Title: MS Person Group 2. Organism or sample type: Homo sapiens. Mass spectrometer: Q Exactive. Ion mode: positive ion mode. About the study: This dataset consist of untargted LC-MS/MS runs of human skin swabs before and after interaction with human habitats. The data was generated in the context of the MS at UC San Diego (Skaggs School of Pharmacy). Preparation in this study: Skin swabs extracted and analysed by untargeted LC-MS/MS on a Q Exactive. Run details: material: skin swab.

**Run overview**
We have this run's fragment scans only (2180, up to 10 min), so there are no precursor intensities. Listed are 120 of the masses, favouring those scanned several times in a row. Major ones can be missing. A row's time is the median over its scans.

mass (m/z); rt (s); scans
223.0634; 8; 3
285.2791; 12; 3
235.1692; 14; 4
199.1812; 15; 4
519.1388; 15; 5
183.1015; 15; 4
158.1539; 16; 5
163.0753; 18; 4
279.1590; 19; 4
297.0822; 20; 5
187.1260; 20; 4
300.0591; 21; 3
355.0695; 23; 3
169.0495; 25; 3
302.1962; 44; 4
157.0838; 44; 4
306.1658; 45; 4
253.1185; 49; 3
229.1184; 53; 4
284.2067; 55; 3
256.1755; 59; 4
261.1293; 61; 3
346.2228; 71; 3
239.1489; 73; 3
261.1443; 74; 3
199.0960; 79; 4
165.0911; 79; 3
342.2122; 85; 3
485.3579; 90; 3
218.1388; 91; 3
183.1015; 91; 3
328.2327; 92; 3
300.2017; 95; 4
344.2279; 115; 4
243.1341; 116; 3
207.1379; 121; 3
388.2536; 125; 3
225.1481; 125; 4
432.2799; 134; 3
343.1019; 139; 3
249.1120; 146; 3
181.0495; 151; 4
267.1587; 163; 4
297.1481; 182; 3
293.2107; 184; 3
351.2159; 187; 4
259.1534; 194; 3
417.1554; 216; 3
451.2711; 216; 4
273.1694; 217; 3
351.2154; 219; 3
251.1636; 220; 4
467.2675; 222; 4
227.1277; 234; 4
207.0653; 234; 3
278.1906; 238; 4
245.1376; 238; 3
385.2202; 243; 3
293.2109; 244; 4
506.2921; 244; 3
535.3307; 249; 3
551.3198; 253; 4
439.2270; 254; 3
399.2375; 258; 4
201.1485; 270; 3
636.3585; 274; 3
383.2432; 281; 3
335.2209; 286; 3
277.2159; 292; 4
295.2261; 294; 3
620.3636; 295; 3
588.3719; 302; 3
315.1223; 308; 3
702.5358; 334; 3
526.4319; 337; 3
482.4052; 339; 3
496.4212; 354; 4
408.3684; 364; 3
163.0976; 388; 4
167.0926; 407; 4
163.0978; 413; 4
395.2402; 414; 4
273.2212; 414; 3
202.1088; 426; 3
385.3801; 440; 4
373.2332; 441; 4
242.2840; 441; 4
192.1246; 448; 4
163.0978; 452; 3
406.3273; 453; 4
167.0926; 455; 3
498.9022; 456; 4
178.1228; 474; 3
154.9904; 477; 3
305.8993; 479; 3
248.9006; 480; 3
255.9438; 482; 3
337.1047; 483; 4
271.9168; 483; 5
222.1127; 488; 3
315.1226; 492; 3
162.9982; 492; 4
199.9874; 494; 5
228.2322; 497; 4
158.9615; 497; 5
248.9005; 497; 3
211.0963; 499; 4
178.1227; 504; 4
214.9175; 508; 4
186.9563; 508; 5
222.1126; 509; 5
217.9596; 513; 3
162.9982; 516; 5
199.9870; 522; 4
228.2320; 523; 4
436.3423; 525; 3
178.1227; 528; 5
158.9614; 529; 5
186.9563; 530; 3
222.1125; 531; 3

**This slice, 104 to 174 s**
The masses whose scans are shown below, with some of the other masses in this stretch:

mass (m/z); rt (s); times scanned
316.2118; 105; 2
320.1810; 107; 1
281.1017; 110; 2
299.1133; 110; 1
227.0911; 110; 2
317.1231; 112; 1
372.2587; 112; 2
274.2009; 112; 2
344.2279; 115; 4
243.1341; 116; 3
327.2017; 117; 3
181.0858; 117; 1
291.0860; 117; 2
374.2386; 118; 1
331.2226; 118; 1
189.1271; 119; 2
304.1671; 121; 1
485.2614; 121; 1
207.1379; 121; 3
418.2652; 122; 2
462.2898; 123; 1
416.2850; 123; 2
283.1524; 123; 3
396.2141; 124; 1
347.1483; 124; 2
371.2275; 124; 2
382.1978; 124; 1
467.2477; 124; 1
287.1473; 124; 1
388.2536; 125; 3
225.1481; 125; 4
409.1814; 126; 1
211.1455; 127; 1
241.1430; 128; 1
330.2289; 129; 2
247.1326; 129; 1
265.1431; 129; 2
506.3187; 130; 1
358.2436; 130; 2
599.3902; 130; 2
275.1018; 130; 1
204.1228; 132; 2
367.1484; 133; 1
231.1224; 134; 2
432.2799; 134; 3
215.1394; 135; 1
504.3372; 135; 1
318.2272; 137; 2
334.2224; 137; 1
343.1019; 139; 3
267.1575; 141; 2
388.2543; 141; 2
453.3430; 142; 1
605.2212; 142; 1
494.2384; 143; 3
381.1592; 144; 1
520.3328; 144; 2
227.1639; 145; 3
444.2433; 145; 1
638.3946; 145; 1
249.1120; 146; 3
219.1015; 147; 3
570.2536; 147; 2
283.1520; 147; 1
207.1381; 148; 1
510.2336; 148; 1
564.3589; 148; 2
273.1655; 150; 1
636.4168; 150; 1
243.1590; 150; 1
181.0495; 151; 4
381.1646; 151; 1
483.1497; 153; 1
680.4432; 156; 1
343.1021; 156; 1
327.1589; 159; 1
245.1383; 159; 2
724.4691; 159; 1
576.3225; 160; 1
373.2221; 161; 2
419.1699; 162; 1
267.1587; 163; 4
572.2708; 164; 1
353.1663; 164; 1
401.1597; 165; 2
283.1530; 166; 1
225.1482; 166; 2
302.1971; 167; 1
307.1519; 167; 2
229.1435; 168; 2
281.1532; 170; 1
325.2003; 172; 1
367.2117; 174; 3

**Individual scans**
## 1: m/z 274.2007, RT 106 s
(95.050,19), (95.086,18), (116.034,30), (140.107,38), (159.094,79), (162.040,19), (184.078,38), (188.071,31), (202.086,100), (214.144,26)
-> Ion formula probably C14H28NO4+. This scan alone may not settle the call. Some main peaks are unassigned, so the spectrum may be mixed.

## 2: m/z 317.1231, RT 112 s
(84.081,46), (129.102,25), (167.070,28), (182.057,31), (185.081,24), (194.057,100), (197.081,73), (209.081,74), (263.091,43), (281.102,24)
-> Losses from the precursor: 2 H2O to 281.102, 3 H2O to 263.091, C5H8O4 to 185.081. Low-mass fragments fit 129.102 C6H13N2O+, 84.081 C5H10N+. Possible markers: 84.081 (lysine or pipecolate immonium).

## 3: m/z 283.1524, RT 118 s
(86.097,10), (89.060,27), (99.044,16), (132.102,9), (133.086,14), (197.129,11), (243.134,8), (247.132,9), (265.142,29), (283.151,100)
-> Losses from the precursor: H2O to 265.142, 2 H2O to 247.132. Low-mass fragments fit 133.086 C6H13O3+, 132.102 C6H14NO2+, 99.044 C5H7O2+, 89.060 C4H9O2+, 86.097 C5H12N+. Possible markers: 133.086 (polyethylene glycol unit), 89.060 (polyethylene glycol unit), 86.097 (leucine or isoleucine immonium).

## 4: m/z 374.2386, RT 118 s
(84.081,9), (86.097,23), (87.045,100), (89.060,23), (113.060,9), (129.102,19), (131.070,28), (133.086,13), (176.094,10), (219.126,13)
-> Ion formula C15H36NO9+; adduct and structure open. This scan alone may not settle the call. (p = 0.92).
Peak formulas, by exact mass: 87.045 C4H7O2+ | 89.060 C4H9O2+ | 113.060 C6H9O2+ | 131.070 C6H11O3+ | 133.086 C6H13O3+

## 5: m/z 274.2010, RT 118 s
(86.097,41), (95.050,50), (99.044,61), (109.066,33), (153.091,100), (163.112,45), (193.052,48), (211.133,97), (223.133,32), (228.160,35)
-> Ion formula probably C14H28NO4+. Some main peaks are unassigned, so the spectrum may be mixed.

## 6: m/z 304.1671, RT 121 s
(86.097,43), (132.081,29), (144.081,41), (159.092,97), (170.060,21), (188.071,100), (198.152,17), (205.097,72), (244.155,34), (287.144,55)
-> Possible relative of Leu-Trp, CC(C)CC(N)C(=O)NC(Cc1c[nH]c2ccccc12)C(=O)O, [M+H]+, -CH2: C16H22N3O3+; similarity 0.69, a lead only. Low-mass fragments fit 159.092 C10H11N2+, 144.081 C10H10N+, 132.081 C9H10N+, 86.097 C5H12N+. Possible markers: 159.092 (tryptophan immonium), 86.097 (leucine or isoleucine immonium).

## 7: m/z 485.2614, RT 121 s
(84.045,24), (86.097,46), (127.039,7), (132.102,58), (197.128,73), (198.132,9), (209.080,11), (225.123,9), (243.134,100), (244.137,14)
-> Ion formula probably C22H37N4O8+. (p = 0.90).
Peak formulas, by exact mass: 84.045 C4H6NO+ | 86.097 C5H12N+ | 127.039 C6H7O3+ | 132.102 C6H14NO2+ | 197.128 C10H17N2O2+ | 209.080 C11H13O4+ | 225.123 C11H17N2O3+ | 243.134 C11H19N2O4+

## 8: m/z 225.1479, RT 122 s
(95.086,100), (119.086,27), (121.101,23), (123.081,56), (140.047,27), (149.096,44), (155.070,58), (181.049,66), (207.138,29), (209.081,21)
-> Losses from the precursor: H2O to 207.138. Low-mass fragments fit 123.081 C8H11O+, 121.101 C9H13+, 119.086 C9H11+, 95.086 C7H11+.

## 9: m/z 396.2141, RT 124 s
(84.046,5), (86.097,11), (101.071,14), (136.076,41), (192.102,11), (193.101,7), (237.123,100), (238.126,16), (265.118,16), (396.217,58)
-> Low-mass fragments fit 136.076 C8H10NO+, 101.071 C4H9N2O+, 86.097 C5H12N+. Possible markers: 136.076 (tyrosine immonium).

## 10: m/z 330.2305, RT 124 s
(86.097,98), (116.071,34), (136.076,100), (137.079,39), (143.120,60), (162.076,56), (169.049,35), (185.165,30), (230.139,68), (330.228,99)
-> Low-mass fragments fit 116.071 C5H10NO2+, 86.097 C5H12N+. Possible markers: 86.097 (leucine or isoleucine immonium).

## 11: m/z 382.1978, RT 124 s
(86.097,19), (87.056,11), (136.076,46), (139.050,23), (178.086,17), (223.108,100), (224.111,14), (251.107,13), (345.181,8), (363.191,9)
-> [M+H]+ of C18H27N3O6; a weak lead is Ser-Tyr-Ile, CCC(C)C(NC(=O)C(Cc1ccc(O)cc1)NC(=O)C(N)CO)C(=O)O or something close to it. (p = 0.51).
Peak formulas, by exact mass: 86.097 C5H12N+ | 87.056 C3H7N2O+ | 136.076 C8H10NO+ | 139.050 C6H7N2O2+ | 178.086 C10H12NO2+ | 223.108 C11H15N2O3+ | 251.107 C17H15O2+
Possible structures for C18H27N3O6 [M+H]+ (probability): Ser-Tyr-Ile, CCC(C)C(NC(=O)C(Cc1ccc(O)cc1)NC(=O)C(N)CO)C(=O)O 17% | Ser-Tyr-Leu, CC(C)CC(NC(=O)C(Cc1ccc(O)cc1)NC(=O)C(N)CO)C(=O)O 13% | something else 70%

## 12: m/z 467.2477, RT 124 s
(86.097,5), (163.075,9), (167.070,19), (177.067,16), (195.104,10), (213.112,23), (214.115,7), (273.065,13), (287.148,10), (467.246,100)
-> Low-mass fragments fit 86.097 C5H12N+.

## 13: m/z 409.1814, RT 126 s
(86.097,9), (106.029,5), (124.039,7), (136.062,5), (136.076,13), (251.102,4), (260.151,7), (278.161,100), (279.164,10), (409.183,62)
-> Low-mass fragments fit 136.076 C8H10NO+, 124.039 C6H6NO2+, 86.097 C5H12N+.

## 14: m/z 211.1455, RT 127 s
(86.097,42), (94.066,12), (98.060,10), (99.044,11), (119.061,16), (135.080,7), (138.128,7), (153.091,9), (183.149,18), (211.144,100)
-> Low-mass fragments fit 138.128 C9H16N+, 135.080 C9H11O+, 99.044 C5H7O2+, 98.060 C5H8NO+, 94.066 C6H8N+, 86.097 C5H12N+. Possible markers: 86.097 (leucine or isoleucine immonium).

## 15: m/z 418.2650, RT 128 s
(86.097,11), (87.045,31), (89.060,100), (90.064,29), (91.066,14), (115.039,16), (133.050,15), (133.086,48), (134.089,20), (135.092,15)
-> C17H40NO10+; most likely C17H36O10 as [M+NH4]+. No structure assigned. (p = 0.83).
Peak formulas, by exact mass: 87.045 C4H7O2+ | 89.060 C4H9O2+ | 115.039 C5H7O3+ | 133.050 C5H9O4+ | 133.086 C6H13O3+
Possible structures for C17H36O10 [M+NH4]+ (probability): OCCOCCOCCOCCOCCOCC(O)COCCOCCO (in silico) 5% | OCCOCCOCCOCCOCCOCCOCCOCCOCO (in silico) 4% | COC(O)COCCOCCOCCOCCOCCOCCOCCO 3% | something else 88%

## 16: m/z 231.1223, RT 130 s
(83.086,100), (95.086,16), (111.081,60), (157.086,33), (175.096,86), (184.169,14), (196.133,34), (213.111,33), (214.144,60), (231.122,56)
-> Losses from the precursor: H2O to 213.111. Low-mass fragments fit 111.081 C7H11O+, 95.086 C7H11+, 83.086 C6H11+.

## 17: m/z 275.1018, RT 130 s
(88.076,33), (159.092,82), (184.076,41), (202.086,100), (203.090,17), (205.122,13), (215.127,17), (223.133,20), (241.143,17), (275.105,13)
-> Formula candidates: C14H15N2O4+ 0.70. The first would be C14H14N2O4 as [M+H]+. Assuming C14H15N2O4+: assigned product ions: 202.086 C12H12NO2+, 184.076 C12H10NO+, 159.092 C10H11N2+, 88.076 C4H10NO+.

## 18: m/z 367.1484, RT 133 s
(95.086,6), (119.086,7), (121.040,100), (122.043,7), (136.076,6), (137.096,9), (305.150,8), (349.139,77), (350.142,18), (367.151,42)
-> Formula candidates: C17H23N2O7+ 0.65. The first would be C17H22N2O7 as [M+H]+. Assuming C17H23N2O7+: peaks explained: 349.139 C17H21N2O6+, 305.150 C16H21N2O4+, 137.096 C9H13O+, 136.076 C8H10NO+, 121.040 C6H5N2O+, 119.086 C9H11+, 95.086 C7H11+. Losses from the precursor: H2O to 349.139.

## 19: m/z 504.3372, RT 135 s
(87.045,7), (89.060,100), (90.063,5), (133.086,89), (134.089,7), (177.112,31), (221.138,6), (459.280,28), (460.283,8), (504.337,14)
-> Tentatively CCOCCOCCOCCOCCOCCOCCOCCOCCOCCOCCO (C22H46O11, [M+NH4]+). (p = 0.64). Class: Organooxygen compounds.
Peak formulas, by exact mass: 87.045 C4H7O2+ | 89.060 C4H9O2+ | 133.086 C6H13O3+ | 177.112 C8H17O4+ | 221.138 C10H21O5+ | 459.280 C20H43O11+ | 504.337 C22H50NO11+ precursor
Possible structures for C22H46O11 [M+NH4]+ (probability): CCOCCOCCOCCOCCOCCOCCOCCOCCOCCOCCO 64% | OCCOCCOCCOCCOCCCCOCCOCCOCCOCCOCCO 3% | something else 33%

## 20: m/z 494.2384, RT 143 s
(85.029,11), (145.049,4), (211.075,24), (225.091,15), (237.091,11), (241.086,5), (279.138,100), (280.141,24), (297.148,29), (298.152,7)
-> C25H36NO9+; most likely C25H32O9 as [M+NH4]+. No structure assigned.

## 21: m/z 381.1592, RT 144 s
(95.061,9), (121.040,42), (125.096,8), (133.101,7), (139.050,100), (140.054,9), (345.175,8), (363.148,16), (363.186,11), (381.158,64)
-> Formula candidates: C17H25N4O4S+ 0.24. Losses from the precursor: H2O to 363.148. Low-mass fragments fit 139.050 C6H7N2O2+, 133.101 C10H13+, 125.096 C8H13O+, 95.061 C5H7N2+.

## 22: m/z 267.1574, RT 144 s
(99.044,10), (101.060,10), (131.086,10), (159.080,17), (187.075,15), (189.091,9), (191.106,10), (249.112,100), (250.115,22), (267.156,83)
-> Low-mass fragments fit 131.086 C10H11+, 101.060 C5H9O2+, 99.044 C5H7O2+.

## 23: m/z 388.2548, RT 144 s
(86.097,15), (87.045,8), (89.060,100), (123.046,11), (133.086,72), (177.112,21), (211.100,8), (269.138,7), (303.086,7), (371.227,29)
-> Likely Octaethylene glycol, OCCOCCOCCOCCOCCOCCOCCOCCO (C16H34O9, [M+NH4]+). (p = 0.88). Class: Organooxygen compounds.
Peak formulas, by exact mass: 87.045 C4H7O2+ | 89.060 C4H9O2+ (*CCOCCO) | 133.086 C6H13O3+ (*CCOCCOCCO) | 177.112 C8H17O4+ (*CCOCCOCCOCCO) | 371.227 C16H35O9+
Possible structures for C16H34O9 [M+NH4]+ (probability): Octaethylene glycol, OCCOCCOCCOCCOCCOCCOCCOCCO 88% | something else 12%

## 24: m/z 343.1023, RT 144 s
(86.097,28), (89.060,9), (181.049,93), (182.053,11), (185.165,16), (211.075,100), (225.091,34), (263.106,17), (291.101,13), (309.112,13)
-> Losses from the precursor: C6H10O5 to 181.049. Low-mass fragments fit 89.060 C4H9O2+, 86.097 C5H12N+. Possible markers: 86.097 (leucine or isoleucine immonium).

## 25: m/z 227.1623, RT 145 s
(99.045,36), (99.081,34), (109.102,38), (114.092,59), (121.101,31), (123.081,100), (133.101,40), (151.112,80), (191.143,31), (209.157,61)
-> Low-mass fragments fit 151.112 C10H15O+.

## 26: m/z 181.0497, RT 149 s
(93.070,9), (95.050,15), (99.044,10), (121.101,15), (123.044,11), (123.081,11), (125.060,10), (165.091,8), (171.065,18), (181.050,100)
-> Ion formula C9H9O4+; adduct and structure open.

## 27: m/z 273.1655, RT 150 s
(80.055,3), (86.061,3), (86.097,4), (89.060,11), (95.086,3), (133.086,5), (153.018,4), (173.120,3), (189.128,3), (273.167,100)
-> Low-mass fragments fit 133.086 C6H13O3+, 95.086 C7H11+, 89.060 C4H9O2+, 86.097 C5H12N+, 86.061 C4H8NO+. Possible markers: 133.086 (polyethylene glycol unit), 89.060 (polyethylene glycol unit), 86.097 (leucine or isoleucine immonium).

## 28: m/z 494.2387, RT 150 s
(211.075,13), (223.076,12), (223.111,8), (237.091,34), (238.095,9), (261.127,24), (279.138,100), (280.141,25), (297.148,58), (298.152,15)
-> Ion formula C25H36NO9+; adduct and structure open. (p = 1.00).
Peak formulas, by exact mass: 211.075 C14H11O2+ | 223.076 C15H11O2+ | 223.111 C16H15O+ | 237.091 C16H13O2+ | 261.127 C19H17O+ | 297.148 C19H21O3+

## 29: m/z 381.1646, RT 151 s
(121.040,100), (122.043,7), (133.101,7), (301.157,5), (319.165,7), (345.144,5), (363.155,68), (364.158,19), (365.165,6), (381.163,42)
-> Formula candidates: C18H25N2O7+ 0.81. The first would be C18H24N2O7 as [M+H]+. Assuming C18H25N2O7+: assigned product ions: 363.155 C18H23N2O6+, 345.144 C18H21N2O5+, 319.165 C17H23N2O4+, 133.101 C10H13+, 121.040 C6H5N2O+. Losses from the precursor: H2O to 363.155.

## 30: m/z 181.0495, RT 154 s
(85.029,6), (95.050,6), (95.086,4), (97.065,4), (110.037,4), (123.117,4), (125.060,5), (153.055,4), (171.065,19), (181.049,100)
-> Ion formula C9H9O4+; adduct and structure open. Possibly formed in the source. (p = 1.00).
Peak formulas, by exact mass: 85.029 C4H5O2+ | 95.050 C6H7O+ | 97.065 C6H9O+ | 110.037 C6H6O2+• | 125.060 C7H9O2+ | 153.055 C8H9O3+ | 181.049 C9H9O4+ precursor

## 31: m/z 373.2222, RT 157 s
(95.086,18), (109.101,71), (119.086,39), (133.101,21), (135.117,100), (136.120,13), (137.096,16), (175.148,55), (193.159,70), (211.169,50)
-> C19H33O7+; most likely C19H32O7 as [M+H]+. No structure assigned. (p = 0.98).
Peak formulas, by exact mass: 95.086 C7H11+ | 109.101 C8H13+ | 119.086 C9H11+ | 133.101 C10H13+ | 135.117 C10H15+ | 137.096 C9H13O+ | 175.148 C13H19+ | 193.159 C13H21O+ | 211.169 C13H23O2+
Possible structures for C19H32O7 [M+H]+ (probability): CC1=CC(=O)CC(C)(C)C1CCC(C)OC1OC(CO)C(O)C(O)C1O 12% | something else 88%

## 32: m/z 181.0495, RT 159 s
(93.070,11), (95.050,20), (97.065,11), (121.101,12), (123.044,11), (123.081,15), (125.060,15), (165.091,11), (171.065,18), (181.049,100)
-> Ion formula C9H9O4+; adduct and structure open. Possibly formed in the source.

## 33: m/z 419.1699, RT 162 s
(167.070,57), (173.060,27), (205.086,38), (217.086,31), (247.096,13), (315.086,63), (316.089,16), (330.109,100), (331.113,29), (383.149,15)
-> Likely syringaresinol, COc1cc(C2OCC3C(c4cc(OC)c(O)c(OC)c4)OCC23)cc(OC)c1O or a close isomer (C22H26O8, [M+H]+). (p = 0.80).
Peak formulas, by exact mass: 167.070 C9H11O3+ | 173.060 C11H9O2+ | 205.086 C12H13O3+ | 217.086 C13H13O3+ | 247.096 C14H15O4+ | 315.086 C17H15O6+ | 330.109 C18H18O6+• | 383.149 C22H23O6+
Possible structures for C22H26O8 [M+H]+ (probability): syringaresinol, COc1cc(C2OCC3C(c4cc(OC)c(O)c(OC)c4)OCC23)cc(OC)c1O 45% | something else 55%

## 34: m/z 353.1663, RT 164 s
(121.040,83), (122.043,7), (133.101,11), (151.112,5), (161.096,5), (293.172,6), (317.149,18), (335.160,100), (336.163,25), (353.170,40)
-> Formula candidates: C15H26N2NaO6+ 0.16. Low-mass fragments fit 133.101 C10H13+.

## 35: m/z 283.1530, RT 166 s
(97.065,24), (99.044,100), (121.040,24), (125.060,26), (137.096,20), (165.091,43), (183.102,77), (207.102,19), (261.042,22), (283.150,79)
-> Formula candidates: C15H23O5+ 0.22. Losses from the precursor: C6H10O4 to 137.096. Low-mass fragments fit 125.060 C7H9O2+, 99.044 C5H7O2+, 97.065 C6H9O+.

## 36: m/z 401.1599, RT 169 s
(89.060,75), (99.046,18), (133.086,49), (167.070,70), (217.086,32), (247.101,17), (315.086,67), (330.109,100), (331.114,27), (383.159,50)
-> Elutes with scan 33, and together they fit one molecule, C22H26O8, as [M+H]+ there and [M+H-H2O]+ here. So this ion is probably C22H25O7+.
Peak formulas, by exact mass: 89.060 C4H9O2+ | 133.086 C6H13O3+ | 167.070 C9H11O3+ | 217.086 C13H13O3+ | 315.086 C17H15O6+ | 330.109 C18H18O6+•
Possible structures (probability): syringaresinol, COc1cc(C2OCC3C(c4cc(OC)c(O)c(OC)c4)OCC23)cc(OC)c1O as [M+H-H2O]+ 22% | C=C1C(=C)C(c2cc(OC)c(O)c(OC)c2)OC1c1cc(OC)c(O)c(OC)c1 as [M+H]+ 4% | something else 74%

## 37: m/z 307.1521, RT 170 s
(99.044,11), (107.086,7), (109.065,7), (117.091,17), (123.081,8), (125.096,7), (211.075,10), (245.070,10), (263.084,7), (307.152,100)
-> Low-mass fragments fit 125.096 C8H13O+, 123.081 C8H11O+, 117.091 C6H13O2+, 109.065 C7H9O+, 107.086 C8H11+, 99.044 C5H7O2+.

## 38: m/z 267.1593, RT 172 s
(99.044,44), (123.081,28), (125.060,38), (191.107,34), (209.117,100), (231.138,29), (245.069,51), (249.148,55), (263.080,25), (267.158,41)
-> C15H23O4+; most likely C15H22O4 as [M+H]+. No structure assigned. (p = 0.79).
Peak formulas, by exact mass: 99.044 C5H7O2+ | 123.081 C8H11O+ | 125.060 C7H9O2+ | 191.107 C12H15O2+ | 209.117 C12H17O3+ | 231.138 C15H19O2+ | 249.148 C15H21O3+ | 267.158 C15H23O4+ precursor

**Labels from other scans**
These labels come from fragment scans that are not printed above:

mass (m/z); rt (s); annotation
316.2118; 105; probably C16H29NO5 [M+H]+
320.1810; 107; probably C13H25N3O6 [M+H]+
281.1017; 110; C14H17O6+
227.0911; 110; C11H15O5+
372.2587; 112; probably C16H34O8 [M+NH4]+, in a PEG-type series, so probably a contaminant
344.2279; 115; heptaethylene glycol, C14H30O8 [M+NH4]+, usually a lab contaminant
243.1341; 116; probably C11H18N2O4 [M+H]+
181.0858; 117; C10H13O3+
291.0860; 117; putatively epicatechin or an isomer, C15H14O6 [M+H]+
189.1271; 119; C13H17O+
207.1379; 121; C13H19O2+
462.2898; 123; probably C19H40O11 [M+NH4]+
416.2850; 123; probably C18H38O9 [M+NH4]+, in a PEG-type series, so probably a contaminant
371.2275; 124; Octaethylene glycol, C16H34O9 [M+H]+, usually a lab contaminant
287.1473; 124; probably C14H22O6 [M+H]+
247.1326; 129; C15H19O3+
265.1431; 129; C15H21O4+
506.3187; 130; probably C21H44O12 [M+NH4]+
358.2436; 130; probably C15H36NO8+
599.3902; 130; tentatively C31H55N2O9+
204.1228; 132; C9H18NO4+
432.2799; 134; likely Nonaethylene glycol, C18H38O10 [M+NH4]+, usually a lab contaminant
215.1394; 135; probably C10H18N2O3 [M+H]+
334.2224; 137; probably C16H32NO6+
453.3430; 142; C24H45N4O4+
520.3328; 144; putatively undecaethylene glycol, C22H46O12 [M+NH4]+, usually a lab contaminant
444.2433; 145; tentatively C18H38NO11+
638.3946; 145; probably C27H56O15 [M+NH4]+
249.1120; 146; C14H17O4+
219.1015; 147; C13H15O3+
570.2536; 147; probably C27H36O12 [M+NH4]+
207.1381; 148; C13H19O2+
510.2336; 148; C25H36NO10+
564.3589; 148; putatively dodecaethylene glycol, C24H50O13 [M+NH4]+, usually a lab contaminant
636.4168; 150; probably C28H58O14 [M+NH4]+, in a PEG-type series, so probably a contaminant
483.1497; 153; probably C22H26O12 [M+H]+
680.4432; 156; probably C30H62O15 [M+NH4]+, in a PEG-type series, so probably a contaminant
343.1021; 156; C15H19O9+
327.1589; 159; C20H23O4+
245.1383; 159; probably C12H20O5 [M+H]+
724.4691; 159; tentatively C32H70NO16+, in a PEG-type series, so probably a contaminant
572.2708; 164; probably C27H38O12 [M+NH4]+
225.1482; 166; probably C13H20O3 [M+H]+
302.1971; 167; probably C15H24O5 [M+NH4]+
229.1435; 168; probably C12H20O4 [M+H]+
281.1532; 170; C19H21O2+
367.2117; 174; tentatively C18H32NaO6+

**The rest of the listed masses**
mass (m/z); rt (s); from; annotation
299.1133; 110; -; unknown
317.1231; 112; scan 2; unknown
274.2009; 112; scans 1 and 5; tentatively C14H28NO4+ (the spectrum may be mixed)
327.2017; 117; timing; probably [M+H]+ of the molecule that gives 344.2279 (heptaethylene glycol), usually a lab contaminant
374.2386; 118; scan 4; probably C15H36NO9+
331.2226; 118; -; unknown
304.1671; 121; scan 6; unknown
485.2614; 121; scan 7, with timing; probably [2M+H]+ of the molecule that gives 243.1341 (C11H18N2O4)
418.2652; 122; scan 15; probably C17H36O10 [M+NH4]+
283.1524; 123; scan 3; unknown
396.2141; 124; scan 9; unknown
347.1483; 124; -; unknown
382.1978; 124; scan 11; tentatively Ser-Tyr-Ile or an isomer, C18H27N3O6 [M+H]+
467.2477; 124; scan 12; unknown
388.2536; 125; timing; probably [M+NH4]+ of the molecule that gives 371.2275 (Octaethylene glycol), usually a lab contaminant
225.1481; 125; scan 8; unknown
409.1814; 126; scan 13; unknown
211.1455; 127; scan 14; unknown
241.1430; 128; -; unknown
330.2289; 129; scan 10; unknown
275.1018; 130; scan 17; unknown
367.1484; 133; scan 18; unknown
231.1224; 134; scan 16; unknown
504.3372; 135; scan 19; tentatively CCOCCOCCOCCOCCOCCOCCOCCOCCOCCOCCO, C22H46O11 [M+NH4]+, usually a lab contaminant
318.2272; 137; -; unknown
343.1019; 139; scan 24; unknown
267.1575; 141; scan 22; unknown
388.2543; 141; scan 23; likely Octaethylene glycol, C16H34O9 [M+NH4]+, usually a lab contaminant
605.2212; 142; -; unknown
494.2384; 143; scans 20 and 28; probably C25H32O9 [M+NH4]+
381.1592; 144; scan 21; unknown
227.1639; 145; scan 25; unknown
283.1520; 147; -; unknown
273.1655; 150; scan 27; unknown
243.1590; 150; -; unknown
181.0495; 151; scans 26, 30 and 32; probably C9H9O4+
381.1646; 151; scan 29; unknown
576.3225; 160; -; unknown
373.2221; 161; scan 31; probably C19H32O7 [M+H]+
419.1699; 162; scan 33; likely syringaresinol or an isomer, C22H26O8 [M+H]+
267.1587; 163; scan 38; probably C15H22O4 [M+H]+
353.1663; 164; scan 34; unknown
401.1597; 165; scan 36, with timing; probably [M+H-H2O]+ of the molecule that gives 419.1699 (likely syringaresinol or an isomer)
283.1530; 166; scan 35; unknown
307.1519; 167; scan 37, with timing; probably [M+Na]+ of the molecule that gives 302.1971 (C15H24O5)
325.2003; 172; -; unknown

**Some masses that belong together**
- At 115 s, 2 masses probably come from one molecule, heptaethylene glycol (C14H30O8), usually a lab contaminant: 344.2279 [M+NH4]+ and 327.2017 [M+H]+.
- At 116 s, 2 masses probably come from one molecule, C11H18N2O4: 243.1341 [M+H]+ and 485.2614 [2M+H]+.
- At 124 s, 2 masses probably come from one molecule, Octaethylene glycol (C16H34O9), usually a lab contaminant: 371.2275 [M+H]+ and 388.2536 [M+NH4]+.
- At 162 s, 2 masses probably come from one molecule, likely syringaresinol or an isomer (C22H26O8): 419.1699 [M+H]+ and 401.1597 [M+H-H2O]+.
- At 167 s, 2 masses probably come from one molecule, C15H24O5: 302.1971 [M+NH4]+ and 307.1519 [M+Na]+.